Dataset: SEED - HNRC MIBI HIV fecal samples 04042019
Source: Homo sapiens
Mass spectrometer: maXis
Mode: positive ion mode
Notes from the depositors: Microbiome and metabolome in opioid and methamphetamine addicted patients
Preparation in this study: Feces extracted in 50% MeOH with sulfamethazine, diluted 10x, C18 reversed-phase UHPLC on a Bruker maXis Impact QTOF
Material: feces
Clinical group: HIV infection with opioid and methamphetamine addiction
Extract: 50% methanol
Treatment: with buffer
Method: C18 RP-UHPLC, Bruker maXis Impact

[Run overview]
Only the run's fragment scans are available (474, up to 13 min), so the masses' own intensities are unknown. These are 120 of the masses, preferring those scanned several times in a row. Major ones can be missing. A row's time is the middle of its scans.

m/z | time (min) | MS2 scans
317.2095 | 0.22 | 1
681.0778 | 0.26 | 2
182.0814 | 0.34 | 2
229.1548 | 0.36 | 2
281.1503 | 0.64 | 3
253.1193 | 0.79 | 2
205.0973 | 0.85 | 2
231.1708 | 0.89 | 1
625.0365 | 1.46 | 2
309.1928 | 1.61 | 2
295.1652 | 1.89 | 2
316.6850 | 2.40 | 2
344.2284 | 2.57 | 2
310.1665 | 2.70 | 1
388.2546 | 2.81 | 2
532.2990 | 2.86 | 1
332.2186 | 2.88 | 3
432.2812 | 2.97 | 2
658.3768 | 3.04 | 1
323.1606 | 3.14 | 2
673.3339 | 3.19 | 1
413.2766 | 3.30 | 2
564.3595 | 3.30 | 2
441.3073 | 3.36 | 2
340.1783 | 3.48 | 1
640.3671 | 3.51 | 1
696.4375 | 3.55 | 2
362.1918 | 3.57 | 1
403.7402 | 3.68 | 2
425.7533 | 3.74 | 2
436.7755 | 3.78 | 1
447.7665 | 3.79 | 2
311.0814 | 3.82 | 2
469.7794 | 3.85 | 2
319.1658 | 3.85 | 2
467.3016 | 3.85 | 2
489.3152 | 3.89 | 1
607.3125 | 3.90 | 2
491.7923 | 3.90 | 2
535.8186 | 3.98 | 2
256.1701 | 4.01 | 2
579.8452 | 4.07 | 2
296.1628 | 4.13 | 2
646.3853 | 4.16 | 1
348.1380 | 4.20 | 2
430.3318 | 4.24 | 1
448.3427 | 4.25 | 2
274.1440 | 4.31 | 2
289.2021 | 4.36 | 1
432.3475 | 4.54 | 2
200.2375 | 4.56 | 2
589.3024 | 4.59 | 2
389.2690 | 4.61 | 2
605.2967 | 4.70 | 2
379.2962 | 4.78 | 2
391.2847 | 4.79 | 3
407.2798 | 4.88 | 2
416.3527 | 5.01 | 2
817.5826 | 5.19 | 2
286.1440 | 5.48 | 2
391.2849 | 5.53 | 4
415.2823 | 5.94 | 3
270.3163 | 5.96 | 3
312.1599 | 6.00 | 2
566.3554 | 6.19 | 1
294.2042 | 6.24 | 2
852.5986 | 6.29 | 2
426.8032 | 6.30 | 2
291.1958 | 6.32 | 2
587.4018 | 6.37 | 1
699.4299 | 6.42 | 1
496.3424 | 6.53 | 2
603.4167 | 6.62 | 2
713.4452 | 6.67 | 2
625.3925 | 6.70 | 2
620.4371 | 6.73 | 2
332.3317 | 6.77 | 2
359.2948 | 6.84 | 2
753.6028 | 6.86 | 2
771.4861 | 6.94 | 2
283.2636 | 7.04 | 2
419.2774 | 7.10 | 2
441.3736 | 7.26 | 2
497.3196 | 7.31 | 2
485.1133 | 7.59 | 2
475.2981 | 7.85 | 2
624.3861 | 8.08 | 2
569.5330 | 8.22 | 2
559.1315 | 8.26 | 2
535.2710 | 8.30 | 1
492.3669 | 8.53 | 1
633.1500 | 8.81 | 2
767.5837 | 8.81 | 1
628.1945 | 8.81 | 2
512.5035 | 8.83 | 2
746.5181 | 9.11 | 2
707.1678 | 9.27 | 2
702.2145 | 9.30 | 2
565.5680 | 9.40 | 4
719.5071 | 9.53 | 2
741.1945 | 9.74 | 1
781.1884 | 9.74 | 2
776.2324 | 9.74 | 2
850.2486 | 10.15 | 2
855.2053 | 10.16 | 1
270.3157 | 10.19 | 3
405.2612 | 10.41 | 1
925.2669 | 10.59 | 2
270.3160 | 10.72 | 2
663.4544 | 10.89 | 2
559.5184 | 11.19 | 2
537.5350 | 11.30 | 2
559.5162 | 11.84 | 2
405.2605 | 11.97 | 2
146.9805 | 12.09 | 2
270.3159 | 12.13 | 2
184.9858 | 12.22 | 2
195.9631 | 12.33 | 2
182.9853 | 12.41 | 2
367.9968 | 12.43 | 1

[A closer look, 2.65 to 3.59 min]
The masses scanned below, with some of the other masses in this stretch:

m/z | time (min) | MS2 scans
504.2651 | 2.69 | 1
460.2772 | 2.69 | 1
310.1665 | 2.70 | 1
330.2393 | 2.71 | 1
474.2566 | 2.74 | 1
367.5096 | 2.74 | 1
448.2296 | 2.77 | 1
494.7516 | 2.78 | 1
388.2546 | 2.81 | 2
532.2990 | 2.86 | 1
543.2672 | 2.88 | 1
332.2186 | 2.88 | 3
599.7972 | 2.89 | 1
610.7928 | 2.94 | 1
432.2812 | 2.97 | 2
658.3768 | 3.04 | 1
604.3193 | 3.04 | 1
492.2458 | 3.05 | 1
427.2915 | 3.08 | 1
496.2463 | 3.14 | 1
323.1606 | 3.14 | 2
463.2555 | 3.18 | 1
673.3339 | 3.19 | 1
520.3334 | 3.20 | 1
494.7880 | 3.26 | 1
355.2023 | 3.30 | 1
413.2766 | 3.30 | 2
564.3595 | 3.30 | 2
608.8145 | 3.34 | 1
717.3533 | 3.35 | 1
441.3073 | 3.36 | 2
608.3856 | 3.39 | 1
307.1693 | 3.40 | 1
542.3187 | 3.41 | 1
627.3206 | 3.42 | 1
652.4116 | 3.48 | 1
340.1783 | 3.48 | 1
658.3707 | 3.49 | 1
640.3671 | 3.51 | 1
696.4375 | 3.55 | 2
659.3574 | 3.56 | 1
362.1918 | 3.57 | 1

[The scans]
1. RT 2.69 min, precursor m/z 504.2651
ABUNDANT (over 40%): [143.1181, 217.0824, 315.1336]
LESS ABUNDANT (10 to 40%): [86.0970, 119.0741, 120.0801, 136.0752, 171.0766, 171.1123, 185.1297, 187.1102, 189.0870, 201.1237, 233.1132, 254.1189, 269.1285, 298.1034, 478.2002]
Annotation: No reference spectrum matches. No formula scored well. Fragments with one fitting formula: 171.0766 C7H11N2O3+, 143.1181 C7H15N2O+, 86.0970 C5H12N+.

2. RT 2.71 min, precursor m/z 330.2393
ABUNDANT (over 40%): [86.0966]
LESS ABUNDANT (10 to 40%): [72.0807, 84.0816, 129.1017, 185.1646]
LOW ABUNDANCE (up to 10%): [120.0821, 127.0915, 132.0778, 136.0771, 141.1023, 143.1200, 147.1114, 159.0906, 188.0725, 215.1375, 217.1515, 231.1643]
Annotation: Ion C16H32N3O4+, likely [M+H]+ of C16H31N3O4; structure open. Estimated probability 0.95.
Candidates for C16H31N3O4 [M+H]+, with the chance of each:
Leu-Val-Val, CC(C)CC(N)C(=O)NC(C(=O)NC(C(=O)O)C(C)C)C(C)C 0.11
Ile-Val-Val, CCC(C)C(N)C(=O)NC(C(=O)NC(C(=O)O)C(C)C)C(C)C 0.05
Val-Ile-Val, CCC(C)C(NC(=O)C(N)C(C)C)C(=O)NC(C(=O)O)C(C)C 0.05
Val-Leu-Val, CC(C)CC(NC(=O)C(N)C(C)C)C(=O)NC(C(=O)O)C(C)C 0.03
not listed 0.76
Assigned peaks:
185.1646: C10H21N2O+ (C6H11NO3 lost)
129.1017: C6H13N2O+
86.0966: C5H12N+
84.0816: C5H10N+
72.0807: C4H10N+

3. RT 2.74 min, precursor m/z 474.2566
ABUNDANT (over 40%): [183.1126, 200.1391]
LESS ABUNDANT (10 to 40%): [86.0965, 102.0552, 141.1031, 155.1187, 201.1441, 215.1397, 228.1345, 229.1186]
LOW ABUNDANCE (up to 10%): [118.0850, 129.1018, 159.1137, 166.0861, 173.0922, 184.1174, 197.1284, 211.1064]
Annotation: Ion C20H36N5O8+, likely [M+H]+ of C20H35N5O8; structure open. Estimated probability 0.96.
Assigned peaks:
229.1186: C10H17N2O4+
228.1345: C10H18N3O3+
215.1397: C10H19N2O3+
200.1391: C9H18N3O2+
197.1284: C10H17N2O2+
183.1126: C9H15N2O2+
173.0922: C7H13N2O3+
166.0861: C9H12NO2+
159.1137: C7H15N2O2+
155.1187: C8H15N2O+
141.1031: C7H13N2O+
129.1018: C6H13N2O+
102.0552: C4H8NO2+
86.0965: C5H12N+

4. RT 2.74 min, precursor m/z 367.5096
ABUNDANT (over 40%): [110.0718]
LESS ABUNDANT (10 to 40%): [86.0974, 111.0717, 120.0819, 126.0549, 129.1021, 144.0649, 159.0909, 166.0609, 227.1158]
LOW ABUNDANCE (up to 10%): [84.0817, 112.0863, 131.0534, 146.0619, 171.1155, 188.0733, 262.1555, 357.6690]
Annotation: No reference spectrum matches. No formula scored well. Fragments with one fitting formula: 166.0609 C7H8N3O2+, 129.1021 C6H13N2O+, 126.0549 C6H8NO2+, 110.0718 C5H8N3+. Commonly read as 110.0718 (histidine immonium), though other structures fit.

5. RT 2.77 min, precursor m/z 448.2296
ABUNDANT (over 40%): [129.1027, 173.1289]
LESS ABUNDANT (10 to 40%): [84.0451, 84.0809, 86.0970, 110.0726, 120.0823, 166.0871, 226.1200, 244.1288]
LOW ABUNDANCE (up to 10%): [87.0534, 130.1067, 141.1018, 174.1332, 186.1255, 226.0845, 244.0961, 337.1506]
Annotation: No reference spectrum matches. No formula scored well. Fragments with one fitting formula: 173.1289 C8H17N2O2+, 141.1018 C7H13N2O+, 129.1027 C6H13N2O+, 86.0970 C5H12N+, 84.0809 C5H10N+. Commonly read as 86.0970 (leucine or isoleucine immonium), though other structures fit.

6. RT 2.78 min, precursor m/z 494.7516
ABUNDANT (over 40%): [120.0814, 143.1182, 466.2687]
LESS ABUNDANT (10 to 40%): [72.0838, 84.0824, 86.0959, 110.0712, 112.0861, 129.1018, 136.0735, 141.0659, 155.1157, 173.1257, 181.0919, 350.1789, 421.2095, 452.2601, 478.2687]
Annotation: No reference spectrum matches. No formula scored well. Fragments with one fitting formula: 143.1182 C7H15N2O+, 141.0659 C6H9N2O2+, 120.0814 C8H10N+, 110.0712 C5H8N3+. Commonly read as 120.0814 (phenylalanine immonium), 110.0712 (histidine immonium), though other structures fit.

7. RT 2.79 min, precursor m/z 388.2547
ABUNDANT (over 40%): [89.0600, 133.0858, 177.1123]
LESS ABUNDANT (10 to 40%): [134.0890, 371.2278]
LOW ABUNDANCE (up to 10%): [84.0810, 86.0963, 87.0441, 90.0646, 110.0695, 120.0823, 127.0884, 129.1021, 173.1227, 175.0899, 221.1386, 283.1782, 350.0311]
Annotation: Likely Octaethylene glycol, OCCOCCOCCOCCOCCOCCOCCOCCO (C16H34O9, [M+NH4]+). Estimated probability 0.88. Likely class: Organooxygen compounds.
Candidates for C16H34O9 [M+NH4]+, with the chance of each:
Octaethylene glycol, OCCOCCOCCOCCOCCOCCOCCOCCO 0.88
not listed 0.12
Assigned peaks:
371.2278: C16H35O9+ (NH3 lost)
177.1123: C8H17O4+ (*CCOCCOCCOCCO)
133.0858: C6H13O3+ (*CCOCCOCCO)
89.0600: C4H9O2+ (*CCOCCO)

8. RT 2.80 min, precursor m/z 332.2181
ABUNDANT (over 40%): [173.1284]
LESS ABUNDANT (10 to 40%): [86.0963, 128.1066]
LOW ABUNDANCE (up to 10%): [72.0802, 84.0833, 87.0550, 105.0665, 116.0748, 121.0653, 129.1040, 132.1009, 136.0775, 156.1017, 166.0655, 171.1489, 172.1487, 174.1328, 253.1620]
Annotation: Ion C15H30N3O5+, likely [M+H]+ of C15H29N3O5; structure open. Estimated probability 0.95. Likely class: Carboxylic acids and derivatives.
Candidates for C15H29N3O5 [M+H]+, with the chance of each:
Ser-Ile-Ile, CCC(C)C(NC(=O)C(NC(=O)C(N)CO)C(C)CC)C(=O)O 0.16
Ser-Ile-Leu, CCC(C)C(NC(=O)C(N)CO)C(=O)NC(CC(C)C)C(=O)O 0.10
Ser-Leu-Leu, CC(C)CC(NC(=O)C(CC(C)C)NC(=O)C(N)CO)C(=O)O 0.04
Ser-Leu-Ile, CCC(C)C(NC(=O)C(CC(C)C)NC(=O)C(N)CO)C(=O)O 0.04
not listed 0.66
Assigned peaks:
173.1284: C8H17N2O2+ (C7H13NO3 lost)
128.1066: C7H14NO+
86.0963: C5H12N+
72.0802: C4H10N+

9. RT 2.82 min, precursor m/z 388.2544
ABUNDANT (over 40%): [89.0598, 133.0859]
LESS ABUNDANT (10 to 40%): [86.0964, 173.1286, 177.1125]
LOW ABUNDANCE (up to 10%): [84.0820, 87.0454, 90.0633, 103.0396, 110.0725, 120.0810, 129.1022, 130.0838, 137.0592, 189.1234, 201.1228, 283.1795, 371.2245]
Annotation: Likely Octaethylene glycol, OCCOCCOCCOCCOCCOCCOCCOCCO (C16H34O9, [M+NH4]+). Estimated probability 0.87. Likely class: Organooxygen compounds.
Candidates for C16H34O9 [M+NH4]+, with the chance of each:
Octaethylene glycol, OCCOCCOCCOCCOCCOCCOCCOCCO 0.87
not listed 0.13
Assigned peaks:
177.1125: C8H17O4+ (*CCOCCOCCOCCO)
133.0859: C6H13O3+ (*CCOCCOCCO)
103.0396: C4H7O3+
89.0598: C4H9O2+ (*CCOCCO)

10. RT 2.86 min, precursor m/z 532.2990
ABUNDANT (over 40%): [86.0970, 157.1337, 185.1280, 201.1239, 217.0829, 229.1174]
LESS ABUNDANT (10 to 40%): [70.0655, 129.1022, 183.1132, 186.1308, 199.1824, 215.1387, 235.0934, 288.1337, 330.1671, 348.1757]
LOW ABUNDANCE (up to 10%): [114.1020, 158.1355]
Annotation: Best ion formula, uncertain: C23H42N5O9+. This spectrum alone may not be enough to confirm it. Estimated probability 0.65.
Assigned peaks:
348.1757: C14H26N3O7+ (C9H16N2O2 lost)
330.1671: C14H24N3O6+
288.1337: C15H18N3O3+
235.0934: C8H15N2O6+
229.1174: C8H15N5O3+•
217.0829: C8H13N2O5+
215.1387: C10H19N2O3+
201.1239: C9H17N2O3+
185.1280: C9H17N2O2+
183.1132: C9H15N2O2+
157.1337: C8H17N2O+
129.1022: C6H13N2O+
114.1020: C5H12N3+
86.0970: C5H12N+
70.0655: C4H8N+

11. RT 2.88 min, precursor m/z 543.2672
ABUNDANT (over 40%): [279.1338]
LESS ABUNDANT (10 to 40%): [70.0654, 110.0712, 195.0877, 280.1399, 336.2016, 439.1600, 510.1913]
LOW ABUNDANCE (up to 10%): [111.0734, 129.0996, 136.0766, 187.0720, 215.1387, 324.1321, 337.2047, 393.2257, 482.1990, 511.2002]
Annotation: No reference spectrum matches. No formula scored well. Fragments with one fitting formula: 110.0712 C5H8N3+, 70.0654 C4H8N+. Commonly read as 110.0712 (histidine immonium), 70.0654 (proline immonium), though other structures fit.

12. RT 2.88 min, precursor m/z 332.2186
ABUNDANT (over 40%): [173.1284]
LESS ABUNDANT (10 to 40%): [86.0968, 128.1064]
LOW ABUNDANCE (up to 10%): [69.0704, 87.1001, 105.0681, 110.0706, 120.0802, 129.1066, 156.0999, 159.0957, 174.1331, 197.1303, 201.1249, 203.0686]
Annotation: Ion C15H30N3O5+, likely [M+H]+ of C15H29N3O5; structure open. Estimated probability 0.96. Likely class: Carboxylic acids and derivatives.
Candidates for C15H29N3O5 [M+H]+, with the chance of each:
Ser-Ile-Ile, CCC(C)C(NC(=O)C(NC(=O)C(N)CO)C(C)CC)C(=O)O 0.16
Ser-Ile-Leu, CCC(C)C(NC(=O)C(N)CO)C(=O)NC(CC(C)C)C(=O)O 0.10
Ser-Leu-Leu, CC(C)CC(NC(=O)C(CC(C)C)NC(=O)C(N)CO)C(=O)O 0.04
Ser-Leu-Ile, CCC(C)C(NC(=O)C(CC(C)C)NC(=O)C(N)CO)C(=O)O 0.04
not listed 0.66
Assigned peaks:
173.1284: C8H17N2O2+ (C7H13NO3 lost)
128.1064: C7H14NO+
86.0968: C5H12N+

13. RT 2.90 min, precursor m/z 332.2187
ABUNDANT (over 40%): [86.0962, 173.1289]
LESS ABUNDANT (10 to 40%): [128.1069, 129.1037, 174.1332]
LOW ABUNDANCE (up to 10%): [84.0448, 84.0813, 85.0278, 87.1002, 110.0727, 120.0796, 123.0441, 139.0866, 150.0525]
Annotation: Ion C15H30N3O5+, likely [M+H]+ of C15H29N3O5; structure open. Estimated probability 0.93. Likely class: Carboxylic acids and derivatives.
Candidates for C15H29N3O5 [M+H]+, with the chance of each:
Ser-Ile-Ile, CCC(C)C(NC(=O)C(NC(=O)C(N)CO)C(C)CC)C(=O)O 0.16
Ser-Ile-Leu, CCC(C)C(NC(=O)C(N)CO)C(=O)NC(CC(C)C)C(=O)O 0.10
Ser-Leu-Leu, CC(C)CC(NC(=O)C(CC(C)C)NC(=O)C(N)CO)C(=O)O 0.04
Ser-Leu-Ile, CCC(C)C(NC(=O)C(CC(C)C)NC(=O)C(N)CO)C(=O)O 0.04
not listed 0.66
Assigned peaks:
173.1289: C8H17N2O2+ (C7H13NO3 lost)
139.0866: C7H11N2O+ (C8H19NO4 lost)
128.1069: C7H14NO+
123.0441: C7H7O2+
86.0962: C5H12N+
85.0278: C4H5O2+
84.0813: C5H10N+
84.0448: C4H6NO+

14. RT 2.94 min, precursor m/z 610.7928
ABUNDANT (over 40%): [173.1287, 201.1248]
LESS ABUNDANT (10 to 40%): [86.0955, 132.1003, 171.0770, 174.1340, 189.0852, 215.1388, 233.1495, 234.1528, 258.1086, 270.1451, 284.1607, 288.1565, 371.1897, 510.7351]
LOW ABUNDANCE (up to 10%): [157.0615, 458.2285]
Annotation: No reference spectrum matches. No formula scored well. Fragments with one fitting formula: 173.1287 C8H17N2O2+, 171.0770 C7H11N2O3+.

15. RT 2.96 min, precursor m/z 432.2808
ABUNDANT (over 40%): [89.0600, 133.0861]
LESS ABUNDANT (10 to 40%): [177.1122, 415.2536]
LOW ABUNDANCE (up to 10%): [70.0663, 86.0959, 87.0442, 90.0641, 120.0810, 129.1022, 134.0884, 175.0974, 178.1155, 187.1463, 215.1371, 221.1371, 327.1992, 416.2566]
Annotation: Likely Nonaethylene glycol, OCCOCCOCCOCCOCCOCCOCCOCCOCCO (C18H38O10, [M+NH4]+). Estimated probability 0.86. Likely class: Organooxygen compounds.
Candidates for C18H38O10 [M+NH4]+, with the chance of each:
Nonaethylene glycol, OCCOCCOCCOCCOCCOCCOCCOCCOCCO 0.86
not listed 0.14
Assigned peaks:
415.2536: C18H39O10+ (NH3 lost)
177.1122: C8H17O4+ (*CCOCCOCCOCCO)
133.0861: C6H13O3+ (*CCOCCOCCO)
89.0600: C4H9O2+ (*CCOCCO)
87.0442: C4H7O2+

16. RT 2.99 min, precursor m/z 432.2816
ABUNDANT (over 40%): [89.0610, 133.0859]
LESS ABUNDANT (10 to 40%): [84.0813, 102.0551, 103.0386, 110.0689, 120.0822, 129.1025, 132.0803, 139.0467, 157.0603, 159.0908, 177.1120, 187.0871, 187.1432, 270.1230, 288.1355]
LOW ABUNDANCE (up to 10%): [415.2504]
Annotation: Best ion formula, uncertain: C18H42NO10+. This scan alone may not settle the call.

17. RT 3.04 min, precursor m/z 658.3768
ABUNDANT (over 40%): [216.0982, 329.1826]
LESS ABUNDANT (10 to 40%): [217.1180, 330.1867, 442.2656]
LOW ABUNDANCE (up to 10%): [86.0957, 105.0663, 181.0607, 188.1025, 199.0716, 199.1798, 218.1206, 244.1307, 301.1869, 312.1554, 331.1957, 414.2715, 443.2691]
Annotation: Ion C29H52N7O10+, likely [M+H]+ of C29H51N7O10; structure open. Estimated probability 0.97. Likely class: Polypeptides.
Assigned peaks:
329.1826: C14H25N4O5+
217.1180: C9H17N2O4+
216.0982: C8H14N3O4+
199.0716: C8H11N2O4+
181.0607: C8H9N2O3+
105.0663: C3H9N2O2+

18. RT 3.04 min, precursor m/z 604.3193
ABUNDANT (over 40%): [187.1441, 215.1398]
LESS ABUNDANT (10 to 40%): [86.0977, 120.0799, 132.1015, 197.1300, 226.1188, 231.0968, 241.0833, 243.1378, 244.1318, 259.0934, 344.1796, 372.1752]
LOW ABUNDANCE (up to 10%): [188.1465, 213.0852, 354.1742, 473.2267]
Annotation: Ion C26H46N5O11+, likely [M+H]+ of C26H45N5O11; structure open. Estimated probability 0.96.
Assigned peaks:
259.0934: C10H15N2O6+
244.1318: C13H16N4O+•
243.1378: C16H19O2+
226.1188: C10H16N3O3+
215.1398: C10H19N2O3+
187.1441: C9H19N2O2+
132.1015: C6H14NO2+

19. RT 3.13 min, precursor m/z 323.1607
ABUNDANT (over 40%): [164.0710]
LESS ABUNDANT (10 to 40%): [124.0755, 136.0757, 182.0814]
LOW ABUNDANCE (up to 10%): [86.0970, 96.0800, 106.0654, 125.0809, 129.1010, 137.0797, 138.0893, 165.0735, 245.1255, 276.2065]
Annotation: Best ion formula, uncertain: C16H23N2O5+. Estimated probability 0.51.
Assigned peaks:
182.0814: C9H12NO3+ (C7H11NO2 lost)
164.0710: C9H10NO2+ (C7H13NO3 lost)
136.0757: C8H10NO+ (C8H13NO4 lost)
124.0755: C7H10NO+ (C9H13NO4 lost)

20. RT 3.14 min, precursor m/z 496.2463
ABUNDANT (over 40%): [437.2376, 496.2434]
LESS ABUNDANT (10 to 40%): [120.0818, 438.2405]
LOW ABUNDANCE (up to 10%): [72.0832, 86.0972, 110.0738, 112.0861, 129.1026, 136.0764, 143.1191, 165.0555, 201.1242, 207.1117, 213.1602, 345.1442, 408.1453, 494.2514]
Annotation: Best ion formula, uncertain: C27H34N3O6+. This scan alone may not settle the call.

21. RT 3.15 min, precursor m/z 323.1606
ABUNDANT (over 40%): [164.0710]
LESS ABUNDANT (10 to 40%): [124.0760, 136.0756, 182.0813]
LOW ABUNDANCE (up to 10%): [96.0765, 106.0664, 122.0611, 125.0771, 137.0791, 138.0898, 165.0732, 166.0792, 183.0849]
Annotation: Best ion formula, uncertain: C16H23N2O5+. Estimated probability 0.51.
Assigned peaks:
182.0813: C9H12NO3+ (C7H11NO2 lost)
164.0710: C9H10NO2+ (C7H13NO3 lost)
136.0756: C8H10NO+ (C8H13NO4 lost)
124.0760: C7H10NO+ (C9H13NO4 lost)

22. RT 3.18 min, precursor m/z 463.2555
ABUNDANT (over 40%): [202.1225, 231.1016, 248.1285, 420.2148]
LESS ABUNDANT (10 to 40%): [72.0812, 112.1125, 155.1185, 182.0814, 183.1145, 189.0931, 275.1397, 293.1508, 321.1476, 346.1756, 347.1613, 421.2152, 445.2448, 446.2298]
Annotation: Ion C23H35N4O6+, likely [M+H]+ of C23H34N4O6; structure open. Estimated probability 0.80.
Assigned peaks:
446.2298: C23H32N3O6+ (NH3 lost)
445.2448: C23H33N4O5+ (H2O lost)
347.1613: C18H23N2O5+ (C5H12N2O lost)
346.1756: C18H24N3O4+ (C5H11NO2 lost)
275.1397: C15H19N2O3+ (C8H16N2O3 lost)
248.1285: C14H18NO3+
231.1016: C14H15O3+
202.1225: C13H16NO+
182.0814: C9H12NO3+
155.1185: C8H15N2O+
112.1125: C7H14N+
72.0812: C4H10N+

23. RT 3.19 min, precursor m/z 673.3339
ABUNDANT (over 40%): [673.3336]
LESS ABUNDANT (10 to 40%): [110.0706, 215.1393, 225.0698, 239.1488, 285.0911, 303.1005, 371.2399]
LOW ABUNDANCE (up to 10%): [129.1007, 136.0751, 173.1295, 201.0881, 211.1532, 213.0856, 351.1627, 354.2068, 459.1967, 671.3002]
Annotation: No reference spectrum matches. No formula scored well.

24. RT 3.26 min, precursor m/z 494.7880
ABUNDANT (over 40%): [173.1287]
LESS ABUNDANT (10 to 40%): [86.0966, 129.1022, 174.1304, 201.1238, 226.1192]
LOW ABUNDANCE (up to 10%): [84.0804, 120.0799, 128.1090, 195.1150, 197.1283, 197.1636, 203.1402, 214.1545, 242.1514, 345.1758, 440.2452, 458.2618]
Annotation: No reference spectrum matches. No formula scored well. Fragments with one fitting formula: 173.1287 C8H17N2O2+, 129.1022 C6H13N2O+, 86.0966 C5H12N+, 84.0804 C5H10N+. Commonly read as 86.0966 (leucine or isoleucine immonium), though other structures fit.

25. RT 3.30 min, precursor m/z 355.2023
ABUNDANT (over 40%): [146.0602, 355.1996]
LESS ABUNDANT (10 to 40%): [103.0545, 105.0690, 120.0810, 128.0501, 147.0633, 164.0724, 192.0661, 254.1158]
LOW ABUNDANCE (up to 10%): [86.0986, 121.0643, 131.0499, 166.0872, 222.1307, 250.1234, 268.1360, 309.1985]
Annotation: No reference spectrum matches. Ranked ion formulas (unconfirmed): C21H27N2O3+ 0.78. Top candidate: [M+H]+ of C21H26N2O3. Assuming C21H27N2O3+: peaks explained: 250.1234 C17H16NO+, 192.0661 C10H10NO3+, 166.0872 C9H12NO2+, 146.0602 C9H8NO+, 131.0499 C9H7O+, 128.0501 C9H6N+, 121.0643 C8H9O+, 120.0810 C8H10N+, 105.0690 C8H9+, 103.0545 C8H7+.

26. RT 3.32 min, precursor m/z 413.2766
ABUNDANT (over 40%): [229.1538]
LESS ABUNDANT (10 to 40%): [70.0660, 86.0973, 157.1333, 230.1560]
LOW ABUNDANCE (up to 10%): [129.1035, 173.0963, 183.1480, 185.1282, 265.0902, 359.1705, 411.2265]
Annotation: Ion C20H37N4O5+, likely [M+H]+ of C20H36N4O5; structure open.

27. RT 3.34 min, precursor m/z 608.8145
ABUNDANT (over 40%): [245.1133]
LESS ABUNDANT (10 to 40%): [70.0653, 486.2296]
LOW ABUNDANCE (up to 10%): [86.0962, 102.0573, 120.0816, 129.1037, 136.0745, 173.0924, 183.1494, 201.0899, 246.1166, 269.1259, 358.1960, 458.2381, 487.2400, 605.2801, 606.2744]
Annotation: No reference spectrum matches. No formula scored well. Fragments with one fitting formula: 86.0962 C5H12N+, 70.0653 C4H8N+.

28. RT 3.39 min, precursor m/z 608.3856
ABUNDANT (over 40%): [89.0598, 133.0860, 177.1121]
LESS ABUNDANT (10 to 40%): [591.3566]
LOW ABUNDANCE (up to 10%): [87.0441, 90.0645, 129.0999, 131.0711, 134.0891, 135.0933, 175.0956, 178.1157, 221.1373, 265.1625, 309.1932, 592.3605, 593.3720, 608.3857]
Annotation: Likely HO-PEG13-OH, OCCOCCOCCOCCOCCOCCOCCOCCOCCOCCOCCOCCOCCO (C26H54O14, [M+NH4]+). Estimated probability 0.85. Likely class: Organooxygen compounds.
Candidates for C26H54O14 [M+NH4]+, with the chance of each:
HO-PEG13-OH, OCCOCCOCCOCCOCCOCCOCCOCCOCCOCCOCCOCCOCCO 0.85
not listed 0.15
Assigned peaks:
608.3857: precursor
177.1121: C8H17O4+ (*CCOCCOCCOCCO)
175.0956: C8H15O4+
133.0860: C6H13O3+ (*CCOCCOCCO)
131.0711: C6H11O3+
89.0598: C4H9O2+ (*CCOCCO)
87.0441: C4H7O2+

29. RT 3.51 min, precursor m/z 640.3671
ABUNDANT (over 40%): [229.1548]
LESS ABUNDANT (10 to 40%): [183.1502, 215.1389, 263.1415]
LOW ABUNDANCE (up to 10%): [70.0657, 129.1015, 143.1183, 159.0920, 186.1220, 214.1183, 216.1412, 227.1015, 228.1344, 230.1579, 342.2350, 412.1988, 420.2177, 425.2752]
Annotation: Best ion formula, uncertain: C29H50N7O9+. This spectrum alone may not be enough to confirm it. Estimated probability 0.56.
Assigned peaks:
342.2350: C12H32N5O6+
263.1415: C17H17N3+•
229.1548: C11H21N2O3+
228.1344: C10H18N3O3+
215.1389: C10H19N2O3+
214.1183: C9H16N3O3+
183.1502: C10H19N2O+
159.0920: C10H11N2+
143.1183: C7H15N2O+
129.1015: C6H13N2O+
70.0657: C4H8N+

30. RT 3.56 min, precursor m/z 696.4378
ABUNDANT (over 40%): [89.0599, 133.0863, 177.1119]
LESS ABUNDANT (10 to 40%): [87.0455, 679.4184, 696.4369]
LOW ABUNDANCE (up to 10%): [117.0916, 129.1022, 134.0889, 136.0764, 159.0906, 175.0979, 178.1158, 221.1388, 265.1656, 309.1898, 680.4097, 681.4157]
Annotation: Likely HO-PEG15-OH, OCCOCCOCCOCCOCCOCCOCCOCCOCCOCCOCCOCCOCCOCCOCCO (C30H62O16, [M+NH4]+). Estimated probability 0.73. Likely class: Organooxygen compounds.
Candidates for C30H62O16 [M+NH4]+, with the chance of each:
HO-PEG15-OH, OCCOCCOCCOCCOCCOCCOCCOCCOCCOCCOCCOCCOCCOCCOCCO 0.73
not listed 0.27
Assigned peaks:
696.4369: precursor
265.1656: C12H25O6+ (*CCOCCOCCOCCOCCOCCO)
221.1388: C10H21O5+ (*CCOCCOCCOCCOCCO)
177.1119: C8H17O4+ (*CCOCCOCCOCCO)
133.0863: C6H13O3+ (*CCOCCOCCO)
117.0916: C6H13O2+
89.0599: C4H9O2+ (*CCOCCO)

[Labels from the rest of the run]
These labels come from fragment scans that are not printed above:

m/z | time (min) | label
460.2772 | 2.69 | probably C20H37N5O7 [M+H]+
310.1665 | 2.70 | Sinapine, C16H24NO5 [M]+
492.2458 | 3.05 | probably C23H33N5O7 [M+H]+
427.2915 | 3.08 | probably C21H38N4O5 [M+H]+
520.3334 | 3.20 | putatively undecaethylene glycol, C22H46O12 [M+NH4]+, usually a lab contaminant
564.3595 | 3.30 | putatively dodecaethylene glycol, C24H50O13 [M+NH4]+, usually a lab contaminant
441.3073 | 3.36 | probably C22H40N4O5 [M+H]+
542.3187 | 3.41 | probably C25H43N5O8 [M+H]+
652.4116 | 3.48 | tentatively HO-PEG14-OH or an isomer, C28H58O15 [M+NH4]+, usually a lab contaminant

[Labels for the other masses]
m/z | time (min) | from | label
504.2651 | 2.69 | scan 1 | unknown
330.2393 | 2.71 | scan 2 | probably C16H31N3O4 [M+H]+
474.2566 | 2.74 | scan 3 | probably C20H35N5O8 [M+H]+
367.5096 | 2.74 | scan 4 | unknown
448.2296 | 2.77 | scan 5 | unknown
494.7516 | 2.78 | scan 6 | unknown
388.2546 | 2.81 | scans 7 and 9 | likely Octaethylene glycol, C16H34O9 [M+NH4]+, usually a lab contaminant
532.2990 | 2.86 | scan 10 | tentatively C23H42N5O9+
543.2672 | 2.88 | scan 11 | unknown
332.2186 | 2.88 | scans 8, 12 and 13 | probably C15H29N3O5 [M+H]+
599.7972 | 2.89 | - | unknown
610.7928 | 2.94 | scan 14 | unknown
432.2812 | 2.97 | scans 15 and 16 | likely Nonaethylene glycol, C18H38O10 [M+NH4]+, usually a lab contaminant
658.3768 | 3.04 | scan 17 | probably C29H51N7O10 [M+H]+
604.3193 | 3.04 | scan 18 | probably C26H45N5O11 [M+H]+
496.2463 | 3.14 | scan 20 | tentatively C27H34N3O6+
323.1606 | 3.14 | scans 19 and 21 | tentatively C16H23N2O5+
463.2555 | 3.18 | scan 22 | probably C23H34N4O6 [M+H]+
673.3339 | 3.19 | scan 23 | unknown
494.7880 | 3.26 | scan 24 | unknown
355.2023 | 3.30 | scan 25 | unknown
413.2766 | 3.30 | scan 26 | probably C20H36N4O5 [M+H]+
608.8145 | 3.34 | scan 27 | unknown
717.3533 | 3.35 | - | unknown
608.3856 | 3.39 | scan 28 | likely HO-PEG13-OH, C26H54O14 [M+NH4]+, usually a lab contaminant
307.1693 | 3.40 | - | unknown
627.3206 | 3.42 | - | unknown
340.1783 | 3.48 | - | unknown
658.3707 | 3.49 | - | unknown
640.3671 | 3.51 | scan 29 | tentatively C29H50N7O9+
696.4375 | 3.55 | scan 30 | likely HO-PEG15-OH, C30H62O16 [M+NH4]+, usually a lab contaminant
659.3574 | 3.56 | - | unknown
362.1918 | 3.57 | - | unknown